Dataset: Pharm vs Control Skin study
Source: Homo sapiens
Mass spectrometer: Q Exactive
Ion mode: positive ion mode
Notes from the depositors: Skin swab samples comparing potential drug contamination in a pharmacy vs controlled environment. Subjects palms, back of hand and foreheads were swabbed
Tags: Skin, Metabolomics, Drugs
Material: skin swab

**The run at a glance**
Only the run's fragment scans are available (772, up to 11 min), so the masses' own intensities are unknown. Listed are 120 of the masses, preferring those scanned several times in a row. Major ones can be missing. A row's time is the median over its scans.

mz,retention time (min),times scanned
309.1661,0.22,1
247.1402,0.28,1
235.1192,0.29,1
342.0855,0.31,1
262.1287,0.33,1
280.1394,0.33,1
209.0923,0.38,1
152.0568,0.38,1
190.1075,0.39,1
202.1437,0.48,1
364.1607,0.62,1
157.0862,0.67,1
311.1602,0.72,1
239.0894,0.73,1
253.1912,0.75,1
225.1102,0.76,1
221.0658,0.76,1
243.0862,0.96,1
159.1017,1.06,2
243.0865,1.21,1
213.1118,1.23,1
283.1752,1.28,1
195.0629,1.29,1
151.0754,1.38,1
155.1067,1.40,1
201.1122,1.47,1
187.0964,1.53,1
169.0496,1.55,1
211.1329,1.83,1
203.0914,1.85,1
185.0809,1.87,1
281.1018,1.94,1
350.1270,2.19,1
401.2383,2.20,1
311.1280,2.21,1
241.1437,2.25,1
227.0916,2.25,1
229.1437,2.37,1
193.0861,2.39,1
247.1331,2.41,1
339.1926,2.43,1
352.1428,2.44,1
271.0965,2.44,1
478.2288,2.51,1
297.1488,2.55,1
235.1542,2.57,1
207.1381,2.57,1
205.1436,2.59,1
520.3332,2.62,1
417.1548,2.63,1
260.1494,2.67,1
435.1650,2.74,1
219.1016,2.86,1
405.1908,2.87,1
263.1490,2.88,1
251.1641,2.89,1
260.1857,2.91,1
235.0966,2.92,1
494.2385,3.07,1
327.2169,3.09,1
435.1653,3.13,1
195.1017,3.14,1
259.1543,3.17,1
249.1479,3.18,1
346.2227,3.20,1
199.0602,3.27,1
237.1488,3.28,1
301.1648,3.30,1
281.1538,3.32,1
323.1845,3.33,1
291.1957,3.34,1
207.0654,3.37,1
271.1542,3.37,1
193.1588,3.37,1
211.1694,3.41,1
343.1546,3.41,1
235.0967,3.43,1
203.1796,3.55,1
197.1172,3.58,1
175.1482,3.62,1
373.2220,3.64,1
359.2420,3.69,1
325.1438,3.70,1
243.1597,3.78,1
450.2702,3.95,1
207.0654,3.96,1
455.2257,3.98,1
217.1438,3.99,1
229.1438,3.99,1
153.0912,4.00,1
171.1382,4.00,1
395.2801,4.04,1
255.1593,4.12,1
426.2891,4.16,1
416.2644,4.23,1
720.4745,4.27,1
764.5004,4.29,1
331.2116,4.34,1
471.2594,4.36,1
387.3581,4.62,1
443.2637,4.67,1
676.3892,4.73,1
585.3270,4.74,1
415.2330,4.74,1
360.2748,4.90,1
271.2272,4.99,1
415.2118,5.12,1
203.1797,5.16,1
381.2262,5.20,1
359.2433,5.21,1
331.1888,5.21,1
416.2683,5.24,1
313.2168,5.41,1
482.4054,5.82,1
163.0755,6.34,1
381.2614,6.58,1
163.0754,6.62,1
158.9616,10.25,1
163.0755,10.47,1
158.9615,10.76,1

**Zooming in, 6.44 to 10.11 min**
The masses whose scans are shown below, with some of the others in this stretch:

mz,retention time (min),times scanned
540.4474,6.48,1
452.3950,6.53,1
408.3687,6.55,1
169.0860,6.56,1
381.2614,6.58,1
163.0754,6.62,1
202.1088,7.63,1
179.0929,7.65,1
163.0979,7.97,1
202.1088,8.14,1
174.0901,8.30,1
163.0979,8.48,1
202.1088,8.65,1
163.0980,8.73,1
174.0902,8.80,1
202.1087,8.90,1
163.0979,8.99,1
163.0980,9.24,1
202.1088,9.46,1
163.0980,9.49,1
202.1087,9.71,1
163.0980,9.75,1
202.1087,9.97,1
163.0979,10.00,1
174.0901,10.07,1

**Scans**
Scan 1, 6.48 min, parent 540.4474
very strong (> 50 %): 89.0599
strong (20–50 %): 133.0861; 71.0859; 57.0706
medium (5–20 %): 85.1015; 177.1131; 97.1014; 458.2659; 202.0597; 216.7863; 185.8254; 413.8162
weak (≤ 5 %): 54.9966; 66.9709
[M+NH4]+ of C28H58O8; a weak lead is CCCCCCCCCCCCCCOCCOCCOCCOCCOCCOCCOCCO or something close to it.
Peaks:
- 57.0706 = C4H9+
- 71.0859 = C5H11+
- 85.1015 = C6H13+
- 97.1014 = C7H13+
Ranked candidates for C28H58O8 [M+NH4]+:
- 40% CCCCCCCCCCCCCCOCCOCCOCCOCCOCCOCCOCCO
- 60% something else

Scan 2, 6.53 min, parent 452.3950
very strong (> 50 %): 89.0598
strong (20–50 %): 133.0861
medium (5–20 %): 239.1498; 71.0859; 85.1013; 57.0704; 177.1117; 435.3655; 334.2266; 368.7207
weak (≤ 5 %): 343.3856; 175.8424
[M+NH4]+ of C24H50O6; a weak lead is CCCCCCCCCCCCCCOCCOCCOCCOCCOCCO or something close to it.
Peaks:
- 57.0704 = C4H9+
- 71.0859 = C5H11+
- 85.1013 = C6H13+
- 239.1498 = C10H23O6+

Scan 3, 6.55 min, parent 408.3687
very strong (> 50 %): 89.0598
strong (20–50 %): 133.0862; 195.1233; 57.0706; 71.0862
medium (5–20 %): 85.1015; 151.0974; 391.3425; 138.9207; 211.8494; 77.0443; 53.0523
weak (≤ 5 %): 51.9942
[M+NH4]+ of C22H46O5; a weak lead is 2-[2-[2-(2-tetradecoxyethoxy)ethoxy]ethoxy]ethanol, CCCCCCCCCCCCCCOCCOCCOCCOCCO or something close to it. Class: Organooxygen compounds.
Peaks:
- 57.0706 = C4H9+
- 71.0862 = C5H11+
- 85.1015 = C6H13+
- 151.0974 = C6H15O4+
- 195.1233 = C8H19O5+
- 391.3425 = C22H47O5+ (NH3 lost)

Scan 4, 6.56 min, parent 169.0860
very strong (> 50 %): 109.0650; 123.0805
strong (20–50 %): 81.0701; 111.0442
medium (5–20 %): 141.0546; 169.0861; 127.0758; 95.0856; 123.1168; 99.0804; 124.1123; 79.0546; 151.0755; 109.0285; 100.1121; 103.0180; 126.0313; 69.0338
Likely formula C9H12O3 ([M+H]+, ion C9H13O3+).
Peaks:
- 69.0338 = C4H5O+ (C5H8O2 lost)
- 79.0546 = C6H7+ (C3H6O3 lost)
- 81.0701 = C6H9+ (C3H4O3 lost)
- 95.0856 = C7H11+ (C2H2O3 lost)
- 99.0804 = C6H11O+ (C3H2O2 lost)
- 109.0285 = C6H5O2+ (C3H8O lost)
- 109.0650 = C7H9O+ (C2H4O2 lost)
- 111.0442 = C6H7O2+ (C3H6O lost)
- 123.0805 = C8H11O+ (CH2O2 lost)
- 127.0758 = C7H11O2+ (C2H2O lost)
- 141.0546 = C7H9O3+ (C2H4 lost)
- 151.0755 = C9H11O2+ (H2O lost)
- 169.0861 = C9H13O3+ precursor
Ranked candidates for C9H12O3 [M+H]+:
- 24% 3-methyl-2-(3-oxobutyl)-2H-furan-5-one, CC(=O)CCC1OC(=O)C=C1C
- 8% CC(=O)CCC1=C(C)COC1=O (in silico)
- 5% 3,5-dimethyl-5-(2-oxopropyl)furan-2-one, CC(=O)CC1(C)C=C(C)C(=O)O1
- 3% 2-(3-oxobutyl)cyclopentane-1,3-dione, CC(=O)CCC1C(=O)CCC1=O
- 60% something else

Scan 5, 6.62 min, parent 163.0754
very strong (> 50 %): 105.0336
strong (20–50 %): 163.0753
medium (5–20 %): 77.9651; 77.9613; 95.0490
Likely formula C10H10O2 ([M+H]+, ion C10H11O2+).
Peaks:
- 95.0490 = C6H7O+ (C4H4O lost)
- 105.0336 = C7H5O+ (C3H6O lost)
- 163.0753 = C10H11O2+ precursor

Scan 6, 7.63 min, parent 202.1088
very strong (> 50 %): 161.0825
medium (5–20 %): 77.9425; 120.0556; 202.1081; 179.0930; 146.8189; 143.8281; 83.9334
Composition C10H12N5+; not identified further. This scan alone may not settle the call.
Peaks:
- 120.0556 = C6H6N3+ (C4H6N2 lost)
- 161.0825 = C8H9N4+ (C2H3N lost)
- 202.1081 = C10H12N5+ precursor

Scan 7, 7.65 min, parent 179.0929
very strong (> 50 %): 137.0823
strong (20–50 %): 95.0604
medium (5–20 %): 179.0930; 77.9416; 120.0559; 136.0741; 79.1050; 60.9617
Likely formula C8H10N4O ([M+H]+, ion C8H11N4O+).
Peaks:
- 95.0604 = C5H7N2+ (C3H4N2O lost)
- 120.0559 = C6H6N3+ (C2H5NO lost)
- 137.0823 = C6H9N4+ (C2H2O lost)
- 179.0930 = C8H11N4O+ precursor

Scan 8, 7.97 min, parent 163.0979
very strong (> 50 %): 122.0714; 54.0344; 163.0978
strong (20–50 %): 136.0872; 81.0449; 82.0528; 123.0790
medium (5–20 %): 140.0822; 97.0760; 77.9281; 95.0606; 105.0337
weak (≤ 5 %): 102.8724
Composition C8H11N4+; not identified further.
Peaks:
- 54.0344 = C3H4N+ (C5H7N3 lost)
- 81.0449 = C4H5N2+ (C4H6N2 lost)
- 95.0606 = C5H7N2+ (C3H4N2 lost)
- 97.0760 = C5H9N2+ (C3H2N2 lost)
- 122.0714 = C6H8N3+ (C2H3N lost)
- 123.0790 = C6H9N3+•
- 136.0872 = C7H10N3+ (HCN lost)
- 163.0978 = C8H11N4+ precursor

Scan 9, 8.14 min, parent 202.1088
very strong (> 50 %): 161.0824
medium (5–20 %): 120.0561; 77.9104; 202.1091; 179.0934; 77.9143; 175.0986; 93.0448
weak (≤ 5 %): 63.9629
Composition C10H12N5+; not identified further.
Peaks:
- 93.0448 = C5H5N2+ (C5H7N3 lost)
- 120.0561 = C6H6N3+ (C4H6N2 lost)
- 161.0824 = C8H9N4+ (C2H3N lost)
- 175.0986 = C9H11N4+ (HCN lost)
- 202.1091 = C10H12N5+ precursor

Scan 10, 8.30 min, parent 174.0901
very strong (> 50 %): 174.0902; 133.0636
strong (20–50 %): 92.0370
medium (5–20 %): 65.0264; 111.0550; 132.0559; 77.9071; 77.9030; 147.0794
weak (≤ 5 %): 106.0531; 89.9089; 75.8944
Precursor loses HCN to 147.0794. Low-mass fragments fit 132.0559 C7H6N3+. No confident formula. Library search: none.

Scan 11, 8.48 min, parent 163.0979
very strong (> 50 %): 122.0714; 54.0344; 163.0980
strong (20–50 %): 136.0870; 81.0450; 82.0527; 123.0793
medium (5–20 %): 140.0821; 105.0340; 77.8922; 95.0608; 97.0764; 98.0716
Composition C8H11N4+; not identified further.
Peaks:
- 54.0344 = C3H4N+ (C5H7N3 lost)
- 81.0450 = C4H5N2+ (C4H6N2 lost)
- 95.0608 = C5H7N2+ (C3H4N2 lost)
- 97.0764 = C5H9N2+ (C3H2N2 lost)
- 98.0716 = C4H8N3+ (C4H3N lost)
- 122.0714 = C6H8N3+ (C2H3N lost)
- 123.0793 = C6H9N3+•
- 136.0870 = C7H10N3+ (HCN lost)
- 163.0980 = C8H11N4+ precursor

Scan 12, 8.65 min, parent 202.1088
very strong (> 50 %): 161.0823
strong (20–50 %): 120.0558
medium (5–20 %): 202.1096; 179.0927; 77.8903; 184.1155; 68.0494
Composition C10H12N5+; not identified further.
Peaks:
- 68.0494 = C4H6N+ (C6H6N4 lost)
- 120.0558 = C6H6N3+ (C4H6N2 lost)
- 161.0823 = C8H9N4+ (C2H3N lost)
- 202.1096 = C10H12N5+ precursor

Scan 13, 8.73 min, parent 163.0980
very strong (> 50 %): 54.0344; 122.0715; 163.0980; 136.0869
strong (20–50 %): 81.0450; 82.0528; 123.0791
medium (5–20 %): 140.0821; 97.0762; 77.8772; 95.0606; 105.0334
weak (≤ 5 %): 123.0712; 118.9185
Composition C8H11N4+; not identified further.
Peaks:
- 54.0344 = C3H4N+ (C5H7N3 lost)
- 81.0450 = C4H5N2+ (C4H6N2 lost)
- 95.0606 = C5H7N2+ (C3H4N2 lost)
- 97.0762 = C5H9N2+ (C3H2N2 lost)
- 122.0715 = C6H8N3+ (C2H3N lost)
- 123.0791 = C6H9N3+•
- 136.0869 = C7H10N3+ (HCN lost)
- 163.0980 = C8H11N4+ precursor

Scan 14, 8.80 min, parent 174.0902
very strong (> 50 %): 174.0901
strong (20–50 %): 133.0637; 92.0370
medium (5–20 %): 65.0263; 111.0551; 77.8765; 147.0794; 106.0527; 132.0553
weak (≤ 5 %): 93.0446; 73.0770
Precursor loses HCN to 147.0794. Low-mass fragments fit 132.0553 C7H6N3+. No confident formula. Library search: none.

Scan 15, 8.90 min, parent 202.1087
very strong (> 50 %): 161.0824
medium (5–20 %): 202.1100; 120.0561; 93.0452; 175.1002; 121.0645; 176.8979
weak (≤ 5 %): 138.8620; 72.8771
Composition C10H12N5+; not identified further.
Peaks:
- 93.0452 = C5H5N2+ (C5H7N3 lost)
- 120.0561 = C6H6N3+ (C4H6N2 lost)
- 161.0824 = C8H9N4+ (C2H3N lost)
- 202.1100 = C10H12N5+ precursor

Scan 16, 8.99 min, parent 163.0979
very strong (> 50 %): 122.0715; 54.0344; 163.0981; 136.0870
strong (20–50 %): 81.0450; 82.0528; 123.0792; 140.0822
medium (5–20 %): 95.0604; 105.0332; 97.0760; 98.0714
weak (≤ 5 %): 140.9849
Composition C8H11N4+; not identified further.
Peaks:
- 54.0344 = C3H4N+ (C5H7N3 lost)
- 81.0450 = C4H5N2+ (C4H6N2 lost)
- 95.0604 = C5H7N2+ (C3H4N2 lost)
- 97.0760 = C5H9N2+ (C3H2N2 lost)
- 98.0714 = C4H8N3+ (C4H3N lost)
- 122.0715 = C6H8N3+ (C2H3N lost)
- 123.0792 = C6H9N3+•
- 136.0870 = C7H10N3+ (HCN lost)
- 163.0981 = C8H11N4+ precursor

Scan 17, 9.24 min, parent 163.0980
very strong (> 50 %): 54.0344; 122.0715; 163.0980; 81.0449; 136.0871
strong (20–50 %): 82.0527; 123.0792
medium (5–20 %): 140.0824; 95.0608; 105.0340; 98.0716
Composition C8H11N4+; not identified further.
Peaks:
- 54.0344 = C3H4N+ (C5H7N3 lost)
- 81.0449 = C4H5N2+ (C4H6N2 lost)
- 95.0608 = C5H7N2+ (C3H4N2 lost)
- 98.0716 = C4H8N3+ (C4H3N lost)
- 122.0715 = C6H8N3+ (C2H3N lost)
- 123.0792 = C6H9N3+•
- 136.0871 = C7H10N3+ (HCN lost)
- 163.0980 = C8H11N4+ precursor

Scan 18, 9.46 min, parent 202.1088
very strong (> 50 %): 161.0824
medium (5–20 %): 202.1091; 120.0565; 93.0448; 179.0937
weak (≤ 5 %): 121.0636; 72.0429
Composition C10H12N5+; not identified further.
Peaks:
- 93.0448 = C5H5N2+ (C5H7N3 lost)
- 120.0565 = C6H6N3+ (C4H6N2 lost)
- 161.0824 = C8H9N4+ (C2H3N lost)
- 202.1091 = C10H12N5+ precursor

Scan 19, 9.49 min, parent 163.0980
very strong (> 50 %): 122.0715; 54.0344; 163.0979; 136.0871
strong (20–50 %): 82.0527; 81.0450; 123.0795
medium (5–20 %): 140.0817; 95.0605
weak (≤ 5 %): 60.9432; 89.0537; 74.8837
Composition C8H11N4+; not identified further.
Peaks:
- 54.0344 = C3H4N+ (C5H7N3 lost)
- 81.0450 = C4H5N2+ (C4H6N2 lost)
- 95.0605 = C5H7N2+ (C3H4N2 lost)
- 122.0715 = C6H8N3+ (C2H3N lost)
- 123.0795 = C6H9N3+•
- 136.0871 = C7H10N3+ (HCN lost)
- 163.0979 = C8H11N4+ precursor

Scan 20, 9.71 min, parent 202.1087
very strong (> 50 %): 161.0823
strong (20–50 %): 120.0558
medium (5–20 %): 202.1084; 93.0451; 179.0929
Composition C10H12N5+; not identified further.
Peaks:
- 93.0451 = C5H5N2+ (C5H7N3 lost)
- 120.0558 = C6H6N3+ (C4H6N2 lost)
- 161.0823 = C8H9N4+ (C2H3N lost)
- 202.1084 = C10H12N5+ precursor

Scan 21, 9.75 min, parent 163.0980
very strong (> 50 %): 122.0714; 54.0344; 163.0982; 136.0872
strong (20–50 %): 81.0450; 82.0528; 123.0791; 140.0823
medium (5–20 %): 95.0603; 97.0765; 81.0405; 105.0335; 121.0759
Composition C8H11N4+; not identified further.
Peaks:
- 54.0344 = C3H4N+ (C5H7N3 lost)
- 81.0450 = C4H5N2+ (C4H6N2 lost)
- 95.0603 = C5H7N2+ (C3H4N2 lost)
- 97.0765 = C5H9N2+ (C3H2N2 lost)
- 121.0759 = C7H9N2+ (CH2N2 lost)
- 122.0714 = C6H8N3+ (C2H3N lost)
- 123.0791 = C6H9N3+•
- 136.0872 = C7H10N3+ (HCN lost)
- 163.0982 = C8H11N4+ precursor

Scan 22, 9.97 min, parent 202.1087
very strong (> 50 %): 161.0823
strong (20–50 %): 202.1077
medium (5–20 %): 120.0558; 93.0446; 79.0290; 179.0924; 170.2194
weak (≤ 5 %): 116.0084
Composition C10H12N5+; not identified further.
Peaks:
- 79.0290 = C4H3N2+ (C6H9N3 lost)
- 93.0446 = C5H5N2+ (C5H7N3 lost)
- 120.0558 = C6H6N3+ (C4H6N2 lost)
- 161.0823 = C8H9N4+ (C2H3N lost)
- 202.1077 = C10H12N5+ precursor

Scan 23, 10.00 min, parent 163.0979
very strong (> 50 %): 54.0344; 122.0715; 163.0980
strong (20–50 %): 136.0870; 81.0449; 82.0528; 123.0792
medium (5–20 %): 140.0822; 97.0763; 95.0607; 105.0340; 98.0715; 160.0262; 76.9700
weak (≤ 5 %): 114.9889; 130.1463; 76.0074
Composition C8H11N4+; not identified further.
Peaks:
- 54.0344 = C3H4N+ (C5H7N3 lost)
- 81.0449 = C4H5N2+ (C4H6N2 lost)
- 95.0607 = C5H7N2+ (C3H4N2 lost)
- 97.0763 = C5H9N2+ (C3H2N2 lost)
- 98.0715 = C4H8N3+ (C4H3N lost)
- 122.0715 = C6H8N3+ (C2H3N lost)
- 123.0792 = C6H9N3+•
- 136.0870 = C7H10N3+ (HCN lost)
- 163.0980 = C8H11N4+ precursor

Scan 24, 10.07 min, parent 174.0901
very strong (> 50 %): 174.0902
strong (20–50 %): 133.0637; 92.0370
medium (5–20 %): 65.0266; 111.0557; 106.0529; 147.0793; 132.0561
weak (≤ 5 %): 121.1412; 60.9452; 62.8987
Precursor loses HCN to 147.0793. Low-mass fragments fit 132.0561 C7H6N3+. No confident formula. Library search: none.

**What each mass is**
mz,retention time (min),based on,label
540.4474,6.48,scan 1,"tentatively CCCCCCCCCCCCCCOCCOCCOCCOCCOCCOCCOCCO or an isomer, C28H58O8 [M+NH4]+, usually a lab contaminant"
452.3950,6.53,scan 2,"tentatively CCCCCCCCCCCCCCOCCOCCOCCOCCOCCO or an isomer, C24H50O6 [M+NH4]+, usually a lab contaminant"
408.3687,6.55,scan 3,"tentatively 2-[2-[2-(2-tetradecoxyethoxy)ethoxy]ethoxy]ethanol or an isomer, C22H46O5 [M+NH4]+, usually a lab contaminant"
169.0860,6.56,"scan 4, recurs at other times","probably C9H12O3 [M+H]+ (perhaps background, or a peak's tail)"
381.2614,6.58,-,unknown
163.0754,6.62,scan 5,probably C10H10O2 [M+H]+
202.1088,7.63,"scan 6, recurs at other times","probably C10H12N5+ (perhaps background, or a peak's tail)"
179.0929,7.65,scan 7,probably C8H10N4O [M+H]+
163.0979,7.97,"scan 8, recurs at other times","C8H11N4+ (perhaps background, or a peak's tail)"
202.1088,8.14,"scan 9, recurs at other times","C10H12N5+ (perhaps background, or a peak's tail)"
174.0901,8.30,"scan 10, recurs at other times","unknown (perhaps background, or a peak's tail)"
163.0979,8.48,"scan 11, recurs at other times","C8H11N4+ (perhaps background, or a peak's tail)"
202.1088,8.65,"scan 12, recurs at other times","C10H12N5+ (perhaps background, or a peak's tail)"
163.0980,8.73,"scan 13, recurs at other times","C8H11N4+ (perhaps background, or a peak's tail)"
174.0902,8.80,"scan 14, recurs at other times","unknown (perhaps background, or a peak's tail)"
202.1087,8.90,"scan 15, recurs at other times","C10H12N5+ (perhaps background, or a peak's tail)"
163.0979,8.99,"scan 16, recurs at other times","C8H11N4+ (perhaps background, or a peak's tail)"
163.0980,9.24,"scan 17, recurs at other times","C8H11N4+ (perhaps background, or a peak's tail)"
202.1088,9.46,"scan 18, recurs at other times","C10H12N5+ (perhaps background, or a peak's tail)"
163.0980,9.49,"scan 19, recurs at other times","C8H11N4+ (perhaps background, or a peak's tail)"
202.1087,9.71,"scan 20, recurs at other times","C10H12N5+ (perhaps background, or a peak's tail)"
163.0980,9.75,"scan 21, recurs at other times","C8H11N4+ (perhaps background, or a peak's tail)"
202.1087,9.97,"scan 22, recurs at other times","C10H12N5+ (perhaps background, or a peak's tail)"
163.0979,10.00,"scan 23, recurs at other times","C8H11N4+ (perhaps background, or a peak's tail)"
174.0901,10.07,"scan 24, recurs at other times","unknown (perhaps background, or a peak's tail)"